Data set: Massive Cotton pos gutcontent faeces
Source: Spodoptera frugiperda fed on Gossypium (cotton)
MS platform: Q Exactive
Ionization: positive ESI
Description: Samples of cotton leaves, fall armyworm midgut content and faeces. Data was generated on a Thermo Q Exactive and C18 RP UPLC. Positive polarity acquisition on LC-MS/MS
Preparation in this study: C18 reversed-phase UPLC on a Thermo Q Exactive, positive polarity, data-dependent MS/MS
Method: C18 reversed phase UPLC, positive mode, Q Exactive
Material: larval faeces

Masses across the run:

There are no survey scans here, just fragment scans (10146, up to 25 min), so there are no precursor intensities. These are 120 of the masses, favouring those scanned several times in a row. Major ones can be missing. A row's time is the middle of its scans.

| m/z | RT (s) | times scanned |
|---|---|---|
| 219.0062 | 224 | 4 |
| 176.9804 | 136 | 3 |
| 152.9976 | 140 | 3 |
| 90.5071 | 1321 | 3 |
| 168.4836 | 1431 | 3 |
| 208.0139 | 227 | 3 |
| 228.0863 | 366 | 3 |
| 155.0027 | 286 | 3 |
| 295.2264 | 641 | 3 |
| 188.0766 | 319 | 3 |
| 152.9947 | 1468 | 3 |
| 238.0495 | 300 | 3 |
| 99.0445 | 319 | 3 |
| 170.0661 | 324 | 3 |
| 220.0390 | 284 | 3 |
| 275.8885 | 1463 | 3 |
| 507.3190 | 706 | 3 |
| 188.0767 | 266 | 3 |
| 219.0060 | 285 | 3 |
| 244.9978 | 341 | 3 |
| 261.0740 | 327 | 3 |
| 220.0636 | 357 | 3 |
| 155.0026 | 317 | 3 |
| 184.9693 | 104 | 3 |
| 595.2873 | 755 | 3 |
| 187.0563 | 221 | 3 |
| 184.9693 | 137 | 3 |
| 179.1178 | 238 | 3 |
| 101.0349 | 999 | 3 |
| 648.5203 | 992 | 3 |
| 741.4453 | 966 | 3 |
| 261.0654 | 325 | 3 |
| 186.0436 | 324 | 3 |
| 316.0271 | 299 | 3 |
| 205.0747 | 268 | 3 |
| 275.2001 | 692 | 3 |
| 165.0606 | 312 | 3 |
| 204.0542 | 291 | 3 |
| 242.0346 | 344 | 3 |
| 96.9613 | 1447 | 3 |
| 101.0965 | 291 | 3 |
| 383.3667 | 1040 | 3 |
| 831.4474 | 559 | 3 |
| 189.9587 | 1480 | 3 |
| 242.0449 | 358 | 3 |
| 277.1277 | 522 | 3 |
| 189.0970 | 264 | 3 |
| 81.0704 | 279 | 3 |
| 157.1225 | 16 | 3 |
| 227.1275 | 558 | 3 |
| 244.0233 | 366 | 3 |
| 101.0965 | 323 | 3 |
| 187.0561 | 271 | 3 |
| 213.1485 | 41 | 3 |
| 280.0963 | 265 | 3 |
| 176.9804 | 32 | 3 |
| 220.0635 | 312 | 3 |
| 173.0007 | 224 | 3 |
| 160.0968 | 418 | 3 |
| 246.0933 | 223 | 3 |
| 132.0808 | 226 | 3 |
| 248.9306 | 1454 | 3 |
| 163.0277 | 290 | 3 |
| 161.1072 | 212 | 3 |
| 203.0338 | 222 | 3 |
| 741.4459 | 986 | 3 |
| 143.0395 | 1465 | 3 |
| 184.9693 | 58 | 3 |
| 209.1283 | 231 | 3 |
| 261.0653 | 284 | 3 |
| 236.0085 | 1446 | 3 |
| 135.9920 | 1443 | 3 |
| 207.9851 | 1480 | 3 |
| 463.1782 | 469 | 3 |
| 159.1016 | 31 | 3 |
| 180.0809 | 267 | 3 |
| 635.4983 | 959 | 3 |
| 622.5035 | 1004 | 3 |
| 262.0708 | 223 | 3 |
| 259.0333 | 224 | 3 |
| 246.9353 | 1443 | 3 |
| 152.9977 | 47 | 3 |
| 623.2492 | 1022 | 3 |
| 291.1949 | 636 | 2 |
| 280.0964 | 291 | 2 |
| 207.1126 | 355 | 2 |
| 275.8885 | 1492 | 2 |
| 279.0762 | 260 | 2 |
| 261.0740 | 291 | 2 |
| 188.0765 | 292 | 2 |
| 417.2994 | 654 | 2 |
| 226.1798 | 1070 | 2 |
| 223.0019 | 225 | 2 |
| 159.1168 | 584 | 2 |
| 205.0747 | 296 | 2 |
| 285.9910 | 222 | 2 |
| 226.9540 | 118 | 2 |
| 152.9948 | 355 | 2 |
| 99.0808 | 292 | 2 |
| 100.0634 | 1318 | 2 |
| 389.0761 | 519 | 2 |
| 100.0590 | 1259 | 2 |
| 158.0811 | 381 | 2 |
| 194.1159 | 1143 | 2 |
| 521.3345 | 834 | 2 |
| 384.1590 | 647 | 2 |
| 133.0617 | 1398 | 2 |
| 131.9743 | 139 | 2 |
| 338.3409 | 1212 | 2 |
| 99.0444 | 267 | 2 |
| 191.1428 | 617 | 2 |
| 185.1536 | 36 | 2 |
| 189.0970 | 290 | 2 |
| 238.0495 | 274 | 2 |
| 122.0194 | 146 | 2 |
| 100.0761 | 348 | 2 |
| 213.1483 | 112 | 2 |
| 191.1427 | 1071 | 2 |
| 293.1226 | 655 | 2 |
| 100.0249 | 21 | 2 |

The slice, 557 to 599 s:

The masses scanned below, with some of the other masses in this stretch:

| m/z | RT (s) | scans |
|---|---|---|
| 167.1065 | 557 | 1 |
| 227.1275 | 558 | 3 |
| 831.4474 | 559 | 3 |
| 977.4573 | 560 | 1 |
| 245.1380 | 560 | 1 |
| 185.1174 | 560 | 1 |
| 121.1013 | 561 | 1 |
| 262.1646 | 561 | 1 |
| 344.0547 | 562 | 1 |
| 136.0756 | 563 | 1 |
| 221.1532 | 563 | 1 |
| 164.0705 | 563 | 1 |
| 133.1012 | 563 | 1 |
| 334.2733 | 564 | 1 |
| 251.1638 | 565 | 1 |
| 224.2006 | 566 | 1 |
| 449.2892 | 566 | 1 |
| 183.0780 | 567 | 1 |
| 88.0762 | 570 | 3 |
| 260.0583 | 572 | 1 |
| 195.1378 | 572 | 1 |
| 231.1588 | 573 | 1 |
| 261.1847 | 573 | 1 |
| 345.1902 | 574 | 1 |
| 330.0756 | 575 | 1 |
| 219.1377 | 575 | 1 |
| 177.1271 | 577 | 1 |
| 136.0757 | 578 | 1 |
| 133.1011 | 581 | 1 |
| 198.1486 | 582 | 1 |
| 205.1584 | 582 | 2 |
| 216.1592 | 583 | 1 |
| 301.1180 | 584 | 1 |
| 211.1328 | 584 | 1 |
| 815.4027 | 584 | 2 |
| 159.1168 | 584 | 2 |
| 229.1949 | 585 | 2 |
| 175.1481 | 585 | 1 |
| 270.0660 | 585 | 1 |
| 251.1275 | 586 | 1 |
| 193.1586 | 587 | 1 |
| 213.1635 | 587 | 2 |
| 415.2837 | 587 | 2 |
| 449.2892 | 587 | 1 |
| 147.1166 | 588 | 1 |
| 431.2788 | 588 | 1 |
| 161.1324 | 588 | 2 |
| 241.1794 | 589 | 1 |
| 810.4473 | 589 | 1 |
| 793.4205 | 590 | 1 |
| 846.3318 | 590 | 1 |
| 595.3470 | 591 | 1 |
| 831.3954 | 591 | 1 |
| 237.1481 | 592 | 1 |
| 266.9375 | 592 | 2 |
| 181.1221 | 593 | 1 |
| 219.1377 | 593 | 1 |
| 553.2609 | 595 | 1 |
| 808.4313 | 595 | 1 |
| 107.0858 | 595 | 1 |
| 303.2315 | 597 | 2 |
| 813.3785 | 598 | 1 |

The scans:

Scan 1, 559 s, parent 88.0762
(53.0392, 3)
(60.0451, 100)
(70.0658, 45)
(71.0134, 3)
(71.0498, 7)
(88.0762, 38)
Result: Ion C4H10NO+, likely [M+H]+ of C4H9NO; structure open.
Annotated peaks:
  60.0451 = C2H6NO+ loss of C2H4
  70.0658 = C4H8N+ loss of H2O
  71.0498 = C4H7O+ loss of NH3
  88.0762 = C4H10NO+ (precursor)
Structure candidates for C4H9NO [M+H]+, most likely first:
  N-ethylacetamide, CCNC(C)=O, p=43%
  3-methylazetidin-2-ol, CC1CNC1O, p=6%
  1-methylazetidin-2-ol, CN1CCC1O, p=6%
  2-methylazetidin-2-ol, CC1(O)CCN1, p=4%
  something else, p=41%

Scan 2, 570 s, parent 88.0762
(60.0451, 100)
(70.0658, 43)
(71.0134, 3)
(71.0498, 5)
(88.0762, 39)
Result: Ion C4H10NO+, likely [M+H]+ of C4H9NO; structure open.
Annotated peaks:
  60.0451 = C2H6NO+ loss of C2H4
  70.0658 = C4H8N+ loss of H2O
  71.0498 = C4H7O+ loss of NH3
  88.0762 = C4H10NO+ (precursor)
Structure candidates for C4H9NO [M+H]+, most likely first:
  N-ethylacetamide, CCNC(C)=O, p=43%
  3-methylazetidin-2-ol, CC1CNC1O, p=6%
  1-methylazetidin-2-ol, CN1CCC1O, p=6%
  2-methylazetidin-2-ol, CC1(O)CCN1, p=4%
  something else, p=41%

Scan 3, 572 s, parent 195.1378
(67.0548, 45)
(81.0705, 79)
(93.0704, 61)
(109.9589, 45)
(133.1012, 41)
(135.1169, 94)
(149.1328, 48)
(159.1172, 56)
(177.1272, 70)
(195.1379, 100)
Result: The ion is C12H19O2+.
Annotated peaks:
  67.0548 = C5H7+
  81.0705 = C6H9+
  93.0704 = C7H9+
  133.1012 = C10H13+ loss of C2H6O2
  135.1169 = C10H15+ loss of C2H4O2
  149.1328 = C11H17+ loss of CH2O2
  159.1172 = C12H15+ loss of 2 H2O
  177.1272 = C12H17O+ loss of H2O
  195.1379 = C12H19O2+ (precursor)

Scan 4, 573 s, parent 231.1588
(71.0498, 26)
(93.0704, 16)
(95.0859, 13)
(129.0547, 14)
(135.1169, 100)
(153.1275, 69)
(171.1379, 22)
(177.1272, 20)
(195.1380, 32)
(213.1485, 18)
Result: Ion C12H23O4+, likely [M+H]+ of C12H22O4; structure open.
Annotated peaks:
  71.0498 = C4H7O+
  93.0704 = C7H9+
  95.0859 = C7H11+
  129.0547 = C6H9O3+
  135.1169 = C10H15+
  153.1275 = C10H17O+ loss of C2H6O3
  171.1379 = C10H19O2+ loss of C2H4O2
  177.1272 = C12H17O+ loss of 3 H2O
  195.1380 = C12H19O2+ loss of 2 H2O
  213.1485 = C12H21O3+ loss of H2O

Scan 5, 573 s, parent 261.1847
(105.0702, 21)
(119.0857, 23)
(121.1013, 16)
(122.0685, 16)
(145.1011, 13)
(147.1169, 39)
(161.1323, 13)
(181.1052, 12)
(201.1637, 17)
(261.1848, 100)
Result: The ion is C17H25O2+.
Annotated peaks:
  105.0702 = C8H9+
  119.0857 = C9H11+
  121.1013 = C9H13+
  145.1011 = C11H13+
  147.1169 = C11H15+
  161.1323 = C12H17+
  201.1637 = C15H21+ loss of C2H4O2
  261.1848 = C17H25O2+ (precursor)

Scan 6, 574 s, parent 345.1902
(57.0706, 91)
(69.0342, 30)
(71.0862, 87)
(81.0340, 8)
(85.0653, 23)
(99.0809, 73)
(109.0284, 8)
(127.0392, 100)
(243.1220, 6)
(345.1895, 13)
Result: The ion is C17H29O7+.
Annotated peaks:
  57.0706 = C4H9+
  69.0342 = C4H5O+
  71.0862 = C5H11+
  81.0340 = C5H5O+
  85.0653 = C5H9O+
  99.0809 = C6H11O+
  109.0284 = C6H5O2+
  127.0392 = C6H7O3+
  345.1895 = C17H29O7+ (precursor)

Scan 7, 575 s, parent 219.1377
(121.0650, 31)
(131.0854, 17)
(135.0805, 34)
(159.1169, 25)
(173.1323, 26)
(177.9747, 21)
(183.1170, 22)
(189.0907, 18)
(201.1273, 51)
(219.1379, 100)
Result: The ion is C14H19O2+.
Annotated peaks:
  121.0650 = C8H9O+ loss of C6H10O
  131.0854 = C10H11+ loss of C4H8O2
  135.0805 = C9H11O+ loss of C5H8O
  159.1169 = C12H15+ loss of C2H4O2
  173.1323 = C13H17+ loss of CH2O2
  183.1170 = C14H15+ loss of 2 H2O
  189.0907 = C12H13O2+ loss of C2H6
  201.1273 = C14H17O+ loss of H2O
  219.1379 = C14H19O2+ (precursor)

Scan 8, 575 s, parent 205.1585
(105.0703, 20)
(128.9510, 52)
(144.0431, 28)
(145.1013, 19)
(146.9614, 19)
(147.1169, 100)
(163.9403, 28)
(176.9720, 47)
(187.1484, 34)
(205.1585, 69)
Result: The ion is C14H21O+.
Annotated peaks:
  105.0703 = C8H9+
  145.1013 = C11H13+ loss of C3H8O
  147.1169 = C11H15+ loss of C3H6O
  187.1484 = C14H19+ loss of H2O
  205.1585 = C14H21O+ (precursor)

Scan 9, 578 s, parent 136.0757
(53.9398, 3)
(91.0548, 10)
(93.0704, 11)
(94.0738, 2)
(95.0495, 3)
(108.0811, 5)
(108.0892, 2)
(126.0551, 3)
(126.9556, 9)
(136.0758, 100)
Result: The ion is C8H10NO+.
Annotated peaks:
  91.0548 = C7H7+ loss of CH3NO
  93.0704 = C7H9+ loss of HNCO
  95.0495 = C6H7O+ loss of C2H3N
  108.0811 = C7H10N+ loss of CO
  136.0758 = C8H10NO+ (precursor)

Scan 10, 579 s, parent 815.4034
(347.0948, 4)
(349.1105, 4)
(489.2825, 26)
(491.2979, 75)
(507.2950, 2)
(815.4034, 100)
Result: Ion C38H64NaO17+, likely [M+Na]+ of C38H64O17; structure open. Likely class: Prenol lipids.
Annotated peaks:
  347.0948 = C12H20NaO10+
  349.1105 = C12H22NaO10+
  489.2825 = C26H42NaO7+
  491.2979 = C26H44NaO7+
  815.4034 = C38H64NaO17+ (precursor)

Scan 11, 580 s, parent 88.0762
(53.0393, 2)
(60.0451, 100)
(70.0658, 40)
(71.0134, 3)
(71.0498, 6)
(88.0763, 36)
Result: Ion C4H10NO+, likely [M+H]+ of C4H9NO; structure open.
Annotated peaks:
  60.0451 = C2H6NO+ loss of C2H4
  70.0658 = C4H8N+ loss of H2O
  71.0498 = C4H7O+ loss of NH3
  88.0763 = C4H10NO+ (precursor)
Structure candidates for C4H9NO [M+H]+, most likely first:
  N-ethylacetamide, CCNC(C)=O, p=43%
  3-methylazetidin-2-ol, CC1CNC1O, p=6%
  1-methylazetidin-2-ol, CN1CCC1O, p=6%
  2-methylazetidin-2-ol, CC1(O)CCN1, p=4%
  something else, p=41%

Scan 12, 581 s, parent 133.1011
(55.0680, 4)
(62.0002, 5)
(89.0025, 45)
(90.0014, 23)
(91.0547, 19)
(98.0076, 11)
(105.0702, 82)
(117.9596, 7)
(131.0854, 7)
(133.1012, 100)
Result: The ion is C10H13+.
Annotated peaks:
  91.0547 = C7H7+ loss of C3H6
  105.0702 = C8H9+ loss of C2H4
  133.1012 = C10H13+ (precursor)

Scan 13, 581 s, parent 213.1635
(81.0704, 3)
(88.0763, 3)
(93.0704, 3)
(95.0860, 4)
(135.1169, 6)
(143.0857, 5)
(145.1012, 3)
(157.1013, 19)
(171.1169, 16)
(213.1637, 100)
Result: The ion is C16H21+.
Annotated peaks:
  81.0704 = C6H9+
  93.0704 = C7H9+
  95.0860 = C7H11+
  135.1169 = C10H15+ loss of C6H6
  143.0857 = C11H11+ loss of C5H10
  145.1012 = C11H13+ loss of C5H8
  157.1013 = C12H13+ loss of C4H8
  171.1169 = C13H15+ loss of C3H6
  213.1637 = C16H21+ (precursor)
Structure candidates for C16H22O [M+H-H2O]+, most likely first:
  1,4a-dimethyl-2,3,4,9,10,10a-hexahydrophenanthren-1-ol, CC1(O)CCCC2(C)c3ccccc3CCC12, p=12%
  1,1,4a-trimethyl-3,4,9,9a-tetrahydro-2H-fluoren-9-ol, CC1(C)CCCC2(C)c3ccccc3C(O)C12, p=7%
  2,4a-dimethyl-1,3,4,9,10,10a-hexahydrophenanthren-2-ol, CC1(O)CCC2(C)c3ccccc3CCC2C1, p=5%
  something else, p=76%

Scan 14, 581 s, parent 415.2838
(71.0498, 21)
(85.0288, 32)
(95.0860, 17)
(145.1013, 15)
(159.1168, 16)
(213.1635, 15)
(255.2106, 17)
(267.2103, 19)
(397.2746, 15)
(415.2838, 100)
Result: The ion is C26H39O4+.
Annotated peaks:
  71.0498 = C4H7O+
  85.0288 = C4H5O2+
  95.0860 = C7H11+
  145.1013 = C11H13+
  159.1168 = C12H15+
  213.1635 = C16H21+
  255.2106 = C19H27+
  397.2746 = C26H37O3+ loss of H2O
  415.2838 = C26H39O4+ (precursor)

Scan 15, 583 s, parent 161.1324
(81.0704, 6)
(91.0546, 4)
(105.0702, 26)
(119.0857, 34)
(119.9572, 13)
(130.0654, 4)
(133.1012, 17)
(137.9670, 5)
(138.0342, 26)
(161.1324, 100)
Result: The ion is C12H17+.
Annotated peaks:
  81.0704 = C6H9+ loss of C6H8
  91.0546 = C7H7+ loss of C5H10
  105.0702 = C8H9+ loss of C4H8
  119.0857 = C9H11+ loss of C3H6
  133.1012 = C10H13+ loss of C2H4
  161.1324 = C12H17+ (precursor)
Structure candidates for C12H18O [M+H-H2O]+, most likely first:
  1-ethenyl-2-methyl-5-prop-1-en-2-ylcyclohex-2-en-1-ol, C=CC1(O)CC(C(=C)C)CC=C1C, p=12%
  CC1(C)C2CC=C(C3(O)CC3)C1C2, p=12%
  2-ethenyl-6-ethylidenebicyclo[2.2.2]octan-2-ol, C=CC1(O)CC2CCC1C(=CC)C2, p=6%
  3-(6,6-dimethyl-2-bicyclo[3.1.1]hept-2-enyl)prop-2-en-1-ol, CC1(C)C2CC=C(C=CCO)C1C2, p=4%
  something else, p=66%

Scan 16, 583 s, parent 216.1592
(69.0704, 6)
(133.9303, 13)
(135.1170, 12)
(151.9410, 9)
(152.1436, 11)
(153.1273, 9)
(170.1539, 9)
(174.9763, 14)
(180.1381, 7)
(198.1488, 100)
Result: Ion C11H22NO3+, likely [M+H]+ of C11H21NO3; structure open.
Annotated peaks:
  69.0704 = C5H9+
  135.1170 = C10H15+
  152.1436 = C10H18N+ loss of CH2O2 + H2O
  153.1273 = C10H17O+ loss of CH5NO2
  170.1539 = C10H20NO+ loss of CH2O2
  180.1381 = C11H18NO+ loss of 2 H2O
  198.1488 = C11H20NO2+ loss of H2O
Structure candidates for C11H21NO3 [M+H]+, most likely first:
  11-amino-11-oxoundecanoic acid, NC(=O)CCCCCCCCCC(=O)O (in silico), p=12%
  something else, p=88%

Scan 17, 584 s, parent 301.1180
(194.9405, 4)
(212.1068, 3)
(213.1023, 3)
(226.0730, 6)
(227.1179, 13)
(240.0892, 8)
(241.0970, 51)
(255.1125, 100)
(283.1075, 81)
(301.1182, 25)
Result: Ion C16H17N2O4+, likely [M+H]+ of C16H16N2O4; structure open.
Annotated peaks:
  227.1179 = C14H15N2O+ loss of C2H2O3
  241.0970 = C14H13N2O2+ loss of C2H4O2
  255.1125 = C15H15N2O2+ loss of CH2O2
  283.1075 = C16H15N2O3+ loss of H2O
  301.1182 = C16H17N2O4+ (precursor)
Structure candidates for C16H16N2O4 [M+H]+, most likely first:
  C=CC1=C(C)C(=CC2=C(C)C(=CCC(=O)O)C(=O)N2)NC1=O (in silico), p=5%
  C=CC1=C(C)C(=O)NC1=CC1=C(C)C(=CCC(=O)O)C(=O)N1 (in silico), p=5%
  something else, p=90%

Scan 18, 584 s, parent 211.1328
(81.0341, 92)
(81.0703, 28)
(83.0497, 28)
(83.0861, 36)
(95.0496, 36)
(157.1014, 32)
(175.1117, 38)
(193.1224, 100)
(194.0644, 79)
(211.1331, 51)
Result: The ion is C12H19O3+.
Annotated peaks:
  81.0341 = C5H5O+
  81.0703 = C6H9+
  83.0497 = C5H7O+
  83.0861 = C6H11+
  95.0496 = C6H7O+
  157.1014 = C12H13+ loss of 3 H2O
  175.1117 = C12H15O+ loss of 2 H2O
  193.1224 = C12H17O2+ loss of H2O
  211.1331 = C12H19O3+ (precursor)
Structure candidates for C12H18O3 [M+H]+, most likely first:
  2-furan-octanoic acid, O=C(O)CCCCCCCc1ccco1, p=28%
  something else, p=72%

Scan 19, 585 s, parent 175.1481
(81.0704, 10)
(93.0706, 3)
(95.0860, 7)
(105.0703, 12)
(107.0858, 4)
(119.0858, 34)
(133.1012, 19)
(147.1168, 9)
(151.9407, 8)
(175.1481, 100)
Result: The ion is C13H19+.
Annotated peaks:
  81.0704 = C6H9+ loss of C7H10
  93.0706 = C7H9+ loss of C6H10
  95.0860 = C7H11+ loss of C6H8
  105.0703 = C8H9+ loss of C5H10
  107.0858 = C8H11+ loss of C5H8
  119.0858 = C9H11+ loss of C4H8
  133.1012 = C10H13+ loss of C3H6
  147.1168 = C11H15+ loss of C2H4
  175.1481 = C13H19+ (precursor)
Structure candidates for C13H20O [M+H-H2O]+, most likely first:
  2,5,5-trimethyl-1,3,6,7-tetrahydronaphthalen-2-ol, CC1(O)CC=C2C(=CCCC2(C)C)C1, p=12%
  CC1=CC2=CC(O)CC(C)(C)C2CC1 (in silico), p=3%
  something else, p=85%

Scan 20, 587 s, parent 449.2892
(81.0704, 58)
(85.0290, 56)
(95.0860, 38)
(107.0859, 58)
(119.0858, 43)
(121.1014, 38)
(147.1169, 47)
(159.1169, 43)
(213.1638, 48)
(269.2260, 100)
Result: The ion is C26H41O6+. Likely class: Prenol lipids.
Annotated peaks:
  81.0704 = C6H9+
  85.0290 = C4H5O2+
  95.0860 = C7H11+
  107.0859 = C8H11+
  119.0858 = C9H11+
  121.1014 = C9H13+
  147.1169 = C11H15+
  159.1169 = C12H15+
  213.1638 = C16H21+
  269.2260 = C20H29+

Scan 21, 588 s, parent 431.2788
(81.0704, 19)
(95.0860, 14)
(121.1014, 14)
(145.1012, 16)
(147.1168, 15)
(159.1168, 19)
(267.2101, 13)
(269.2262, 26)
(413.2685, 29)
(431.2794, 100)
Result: The ion is C26H39O5+.
Annotated peaks:
  81.0704 = C6H9+
  95.0860 = C7H11+
  121.1014 = C9H13+
  145.1012 = C11H13+
  147.1168 = C11H15+
  159.1168 = C12H15+
  269.2262 = C20H29+
  413.2685 = C26H37O4+ loss of H2O
  431.2794 = C26H39O5+ (precursor)

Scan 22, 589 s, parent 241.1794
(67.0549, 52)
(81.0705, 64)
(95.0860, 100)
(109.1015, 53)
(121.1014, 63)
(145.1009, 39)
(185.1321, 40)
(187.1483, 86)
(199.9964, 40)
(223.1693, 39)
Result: The ion is C14H25O3+.
Annotated peaks:
  67.0549 = C5H7+
  81.0705 = C6H9+
  95.0860 = C7H11+
  109.1015 = C8H13+
  121.1014 = C9H13+
  145.1009 = C11H13+
  187.1483 = C14H19+ loss of 3 H2O
  223.1693 = C14H23O2+ loss of H2O

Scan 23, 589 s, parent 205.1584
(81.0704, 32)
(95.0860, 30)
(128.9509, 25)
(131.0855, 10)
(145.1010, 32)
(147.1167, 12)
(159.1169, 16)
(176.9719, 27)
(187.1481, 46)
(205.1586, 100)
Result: The ion is C14H21O+.
Annotated peaks:
  81.0704 = C6H9+
  95.0860 = C7H11+
  131.0855 = C10H11+ loss of C4H10O
  145.1010 = C11H13+ loss of C3H8O
  147.1167 = C11H15+ loss of C3H6O
  159.1169 = C12H15+ loss of C2H6O
  187.1481 = C14H19+ loss of H2O
  205.1586 = C14H21O+ (precursor)

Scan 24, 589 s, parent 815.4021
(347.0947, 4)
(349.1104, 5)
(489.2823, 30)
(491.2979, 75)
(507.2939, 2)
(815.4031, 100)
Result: Ion C38H64NaO17+, likely [M+Na]+ of C38H64O17; structure open. Likely class: Prenol lipids.
Annotated peaks:
  347.0947 = C12H20NaO10+
  349.1104 = C12H22NaO10+
  489.2823 = C26H42NaO7+
  491.2979 = C26H44NaO7+
  815.4031 = C38H64NaO17+ (precursor)

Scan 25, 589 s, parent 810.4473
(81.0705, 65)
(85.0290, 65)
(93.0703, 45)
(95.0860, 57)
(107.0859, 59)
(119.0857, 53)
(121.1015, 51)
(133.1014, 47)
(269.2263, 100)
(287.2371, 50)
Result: [M+NH4]+ of C38H64O17; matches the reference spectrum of CC1OC(OC2C(CO)OC(OC3CCC4(C)C5CCC(C)(C(CO)OC6OC(CO)C(O)C(O)C6O)CC5=CCC4C3(C)C)C(O)C2O)C(O)C(O)C1O. Isomers are not excluded. Compound class: Lipids and lipid-like molecules > Prenol lipids.
Annotated peaks:
  81.0705 = C6H9+
  85.0290 = C4H5O2+
  93.0703 = C7H9+
  95.0860 = C7H11+
  107.0859 = C8H11+
  119.0857 = C9H11+
  121.1015 = C9H13+
  133.1014 = C10H13+
  269.2263 = C20H29+

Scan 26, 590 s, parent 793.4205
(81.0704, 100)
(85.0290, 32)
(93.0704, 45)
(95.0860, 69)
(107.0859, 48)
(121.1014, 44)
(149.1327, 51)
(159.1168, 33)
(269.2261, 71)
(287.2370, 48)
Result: Elutes with scan 25, and together they fit one molecule, C38H64O17, as [M+NH4]+ there and [M+H]+ here. So this ion is probably C38H65O17+.
Annotated peaks:
  81.0704 = C6H9+
  85.0290 = C4H5O2+
  93.0704 = C7H9+
  95.0860 = C7H11+
  107.0859 = C8H11+
  121.1014 = C9H13+
  149.1327 = C11H17+
  159.1168 = C12H15+
  269.2261 = C20H29+
  287.2370 = C20H31O+

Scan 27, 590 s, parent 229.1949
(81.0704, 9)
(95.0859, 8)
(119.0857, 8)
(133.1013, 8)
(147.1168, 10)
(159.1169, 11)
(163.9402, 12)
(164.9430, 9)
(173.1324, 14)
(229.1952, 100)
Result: Best ion formula, uncertain: C17H25+.
Annotated peaks:
  81.0704 = C6H9+
  95.0859 = C7H11+
  119.0857 = C9H11+
  133.1013 = C10H13+ loss of C7H12
  147.1168 = C11H15+ loss of C6H10
  159.1169 = C12H15+ loss of C5H10
  173.1324 = C13H17+ loss of C4H8
  229.1952 = C17H25+ (precursor)

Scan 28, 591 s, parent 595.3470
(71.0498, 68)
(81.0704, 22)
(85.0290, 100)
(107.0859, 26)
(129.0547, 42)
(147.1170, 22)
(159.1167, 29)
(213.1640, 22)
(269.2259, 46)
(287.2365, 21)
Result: The ion is C32H51O10+.
Annotated peaks:
  71.0498 = C4H7O+
  81.0704 = C6H9+
  85.0290 = C4H5O2+
  107.0859 = C8H11+
  129.0547 = C6H9O3+
  147.1170 = C11H15+
  159.1167 = C12H15+
  213.1640 = C16H21+

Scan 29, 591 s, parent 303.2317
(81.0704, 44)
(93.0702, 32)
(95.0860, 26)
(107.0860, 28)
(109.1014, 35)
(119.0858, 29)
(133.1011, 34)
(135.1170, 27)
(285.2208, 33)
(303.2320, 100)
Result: The ion is C20H31O2+.
Annotated peaks:
  81.0704 = C6H9+
  93.0702 = C7H9+
  95.0860 = C7H11+
  107.0860 = C8H11+
  109.1014 = C8H13+
  119.0858 = C9H11+
  133.1011 = C10H13+
  135.1170 = C10H15+
  303.2320 = C20H31O2+ (precursor)

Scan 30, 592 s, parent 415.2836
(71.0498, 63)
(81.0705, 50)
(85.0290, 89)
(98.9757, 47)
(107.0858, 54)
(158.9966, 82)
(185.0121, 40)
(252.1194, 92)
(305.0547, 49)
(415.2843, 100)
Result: Best ion formula, uncertain: C26H39O4+.
Annotated peaks:
  71.0498 = C4H7O+
  81.0705 = C6H9+
  85.0290 = C4H5O2+
  107.0858 = C8H11+
  415.2843 = C26H39O4+ (precursor)

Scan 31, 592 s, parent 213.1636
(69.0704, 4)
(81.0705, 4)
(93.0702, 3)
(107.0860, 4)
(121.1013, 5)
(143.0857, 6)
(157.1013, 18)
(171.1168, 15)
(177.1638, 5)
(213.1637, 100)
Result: The ion is C16H21+.
Annotated peaks:
  69.0704 = C5H9+
  81.0705 = C6H9+
  93.0702 = C7H9+
  107.0860 = C8H11+
  121.1013 = C9H13+ loss of C7H8
  143.0857 = C11H11+ loss of C5H10
  157.1013 = C12H13+ loss of C4H8
  171.1168 = C13H15+ loss of C3H6
  213.1637 = C16H21+ (precursor)
Structure candidates for C16H22O [M+H-H2O]+, most likely first:
  1,4a-dimethyl-2,3,4,9,10,10a-hexahydrophenanthren-1-ol, CC1(O)CCCC2(C)c3ccccc3CCC12, p=6%
  1,1,4a-trimethyl-3,4,9,9a-tetrahydro-2H-fluoren-9-ol, CC1(C)CCCC2(C)c3ccccc3C(O)C12, p=6%
  2,4a-dimethyl-1,3,4,9,10,10a-hexahydrophenanthren-2-ol, CC1(O)CCC2(C)c3ccccc3CCC2C1, p=5%
  something else, p=83%

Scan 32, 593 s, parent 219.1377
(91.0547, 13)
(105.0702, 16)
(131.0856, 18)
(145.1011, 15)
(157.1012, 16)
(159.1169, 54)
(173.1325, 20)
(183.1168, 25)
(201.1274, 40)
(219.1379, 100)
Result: The ion is C14H19O2+.
Annotated peaks:
  91.0547 = C7H7+
  105.0702 = C8H9+
  131.0856 = C10H11+ loss of C4H8O2
  145.1011 = C11H13+ loss of C3H6O2
  157.1012 = C12H13+ loss of C2H6O2
  159.1169 = C12H15+ loss of C2H4O2
  173.1325 = C13H17+ loss of CH2O2
  183.1168 = C14H15+ loss of 2 H2O
  201.1274 = C14H17O+ loss of H2O
  219.1379 = C14H19O2+ (precursor)

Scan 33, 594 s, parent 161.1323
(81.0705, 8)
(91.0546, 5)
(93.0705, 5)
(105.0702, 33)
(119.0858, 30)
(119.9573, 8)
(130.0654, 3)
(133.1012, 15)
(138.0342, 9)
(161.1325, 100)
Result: The ion is C12H17+.
Annotated peaks:
  81.0705 = C6H9+ loss of C6H8
  91.0546 = C7H7+ loss of C5H10
  93.0705 = C7H9+ loss of C5H8
  105.0702 = C8H9+ loss of C4H8
  119.0858 = C9H11+ loss of C3H6
  133.1012 = C10H13+ loss of C2H4
  161.1325 = C12H17+ (precursor)
Structure candidates for C12H18O [M+H-H2O]+, most likely first:
  CC1(C)C2CC=C(C3(O)CC3)C1C2, p=6%
  2-ethenyl-6-ethylidenebicyclo[2.2.2]octan-2-ol, C=CC1(O)CC2CCC1C(=CC)C2, p=6%
  something else, p=88%

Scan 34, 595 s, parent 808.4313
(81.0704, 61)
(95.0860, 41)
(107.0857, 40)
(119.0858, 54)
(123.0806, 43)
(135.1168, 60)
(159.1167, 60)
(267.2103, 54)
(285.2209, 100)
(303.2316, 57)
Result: Best ion formula, uncertain: C38H66NO17+.
Annotated peaks:
  81.0704 = C6H9+
  95.0860 = C7H11+
  107.0857 = C8H11+
  119.0858 = C9H11+
  123.0806 = C8H11O+
  135.1168 = C10H15+
  159.1167 = C12H15+
  303.2316 = C20H31O2+

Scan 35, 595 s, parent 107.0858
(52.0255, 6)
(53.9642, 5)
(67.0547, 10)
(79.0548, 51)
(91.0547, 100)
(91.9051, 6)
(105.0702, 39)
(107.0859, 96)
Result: The ion is C8H11+.
Annotated peaks:
  67.0547 = C5H7+ loss of C3H4
  79.0548 = C6H7+ loss of C2H4
  91.0547 = C7H7+ loss of CH4
  107.0859 = C8H11+ (precursor)
Structure candidates for C8H12O [M+H-H2O]+, most likely first:
  2,5-dimethylcyclohexa-2,4-dien-1-ol, CC1=CC=C(C)C(O)C1, p=7%
  1,5-dimethylcyclohexa-2,4-dien-1-ol, CC1=CC=CC(C)(O)C1, p=6%
  1,4-dimethylcyclohexa-2,4-dien-1-ol, CC1=CCC(C)(O)C=C1, p=5%
  something else, p=82%

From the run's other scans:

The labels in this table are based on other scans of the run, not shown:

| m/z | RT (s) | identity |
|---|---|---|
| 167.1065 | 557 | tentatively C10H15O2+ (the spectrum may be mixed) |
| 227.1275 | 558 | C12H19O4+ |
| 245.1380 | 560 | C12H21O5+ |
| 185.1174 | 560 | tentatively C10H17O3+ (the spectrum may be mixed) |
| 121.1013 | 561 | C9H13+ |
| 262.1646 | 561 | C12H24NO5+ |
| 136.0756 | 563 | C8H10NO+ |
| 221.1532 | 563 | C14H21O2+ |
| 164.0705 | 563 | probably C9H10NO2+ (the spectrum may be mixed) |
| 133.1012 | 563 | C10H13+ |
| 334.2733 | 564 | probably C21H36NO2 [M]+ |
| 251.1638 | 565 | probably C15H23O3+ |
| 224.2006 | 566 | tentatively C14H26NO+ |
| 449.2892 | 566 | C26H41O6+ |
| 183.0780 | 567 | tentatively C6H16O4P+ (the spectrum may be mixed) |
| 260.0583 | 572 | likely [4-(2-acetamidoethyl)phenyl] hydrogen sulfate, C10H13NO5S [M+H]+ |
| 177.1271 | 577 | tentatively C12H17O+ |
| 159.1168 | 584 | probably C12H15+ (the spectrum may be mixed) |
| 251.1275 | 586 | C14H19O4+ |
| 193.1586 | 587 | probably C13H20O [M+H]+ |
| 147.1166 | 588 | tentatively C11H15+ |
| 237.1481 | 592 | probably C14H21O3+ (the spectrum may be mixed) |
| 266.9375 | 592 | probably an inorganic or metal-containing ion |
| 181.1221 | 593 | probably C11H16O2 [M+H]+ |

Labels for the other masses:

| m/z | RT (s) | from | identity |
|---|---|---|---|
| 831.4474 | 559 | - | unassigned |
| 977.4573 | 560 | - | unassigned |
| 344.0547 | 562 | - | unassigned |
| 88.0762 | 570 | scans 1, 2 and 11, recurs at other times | probably C4H9NO [M+H]+ (perhaps background, or a peak's tail) |
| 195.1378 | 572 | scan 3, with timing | probably [M+H-2H2O]+ of the molecule that gives 231.1588 (C12H22O4) |
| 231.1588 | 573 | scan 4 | probably C12H22O4 [M+H]+ |
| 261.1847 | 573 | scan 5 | C17H25O2+ |
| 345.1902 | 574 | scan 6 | C17H29O7+ |
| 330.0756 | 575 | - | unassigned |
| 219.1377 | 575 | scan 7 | C14H19O2+ |
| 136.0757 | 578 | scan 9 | C8H10NO+ |
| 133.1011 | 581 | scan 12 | C10H13+ |
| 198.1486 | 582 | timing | probably [M+H-H2O]+ of the molecule that gives 216.1592 (C11H21NO3) |
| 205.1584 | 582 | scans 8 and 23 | C14H21O+ |
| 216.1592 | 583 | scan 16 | probably C11H21NO3 [M+H]+ |
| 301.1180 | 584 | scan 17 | probably C16H16N2O4 [M+H]+ |
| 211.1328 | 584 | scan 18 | C12H19O3+ |
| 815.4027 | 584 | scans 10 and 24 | probably C38H64O17 [M+Na]+ |
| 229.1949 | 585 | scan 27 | tentatively C17H25+ |
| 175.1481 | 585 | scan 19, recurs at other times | C13H19+ (perhaps background, or a peak's tail) |
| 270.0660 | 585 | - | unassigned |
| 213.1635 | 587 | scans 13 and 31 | C16H21+ |
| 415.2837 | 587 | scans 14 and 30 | C26H39O4+ |
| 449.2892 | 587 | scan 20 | C26H41O6+ |
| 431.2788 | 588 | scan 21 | C26H39O5+ |
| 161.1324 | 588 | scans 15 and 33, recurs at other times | C12H17+ (perhaps background, or a peak's tail) |
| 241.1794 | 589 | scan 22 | C14H25O3+ |
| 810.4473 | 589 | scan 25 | putatively CC1OC(OC2C(CO)OC(OC3CCC4(C)C5CCC(C)(C(CO)OC6OC(CO)C(O)C(O)C6O)CC5=CCC4C3(C)C)C(O)C2O)C(O)C(O)C1O or an isomer, C38H64O17 [M+NH4]+ |
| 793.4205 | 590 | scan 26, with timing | probably [M+H]+ of the molecule that gives 810.4473 (C38H64O17) |
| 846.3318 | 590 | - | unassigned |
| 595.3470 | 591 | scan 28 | C32H51O10+ |
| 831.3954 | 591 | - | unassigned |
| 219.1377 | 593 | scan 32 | C14H19O2+ |
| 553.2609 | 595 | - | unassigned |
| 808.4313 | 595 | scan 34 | tentatively C38H66NO17+ |
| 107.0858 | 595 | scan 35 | C8H11+ |
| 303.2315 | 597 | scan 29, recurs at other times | C20H31O2+ (perhaps background, or a peak's tail) |
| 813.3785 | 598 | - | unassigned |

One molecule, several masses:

- At 573 s, 2 masses probably come from one molecule, C12H22O4: 231.1588 [M+H]+ and 195.1378 [M+H-2H2O]+.
- At 583 s, 2 masses probably come from one molecule, C11H21NO3: 216.1592 [M+H]+ and 198.1486 [M+H-H2O]+.
- At 589 s, 2 masses probably come from one molecule, putatively CC1OC(OC2C(CO)OC(OC3CCC4(C)C5CCC(C)(C(CO)OC6OC(CO)C(O)C(O)C6O)CC5=CCC4C3(C)C)C(O)C2O)C(O)C(O)C1O or an isomer (C38H64O17): 810.4473 [M+NH4]+ and 793.4205 [M+H]+.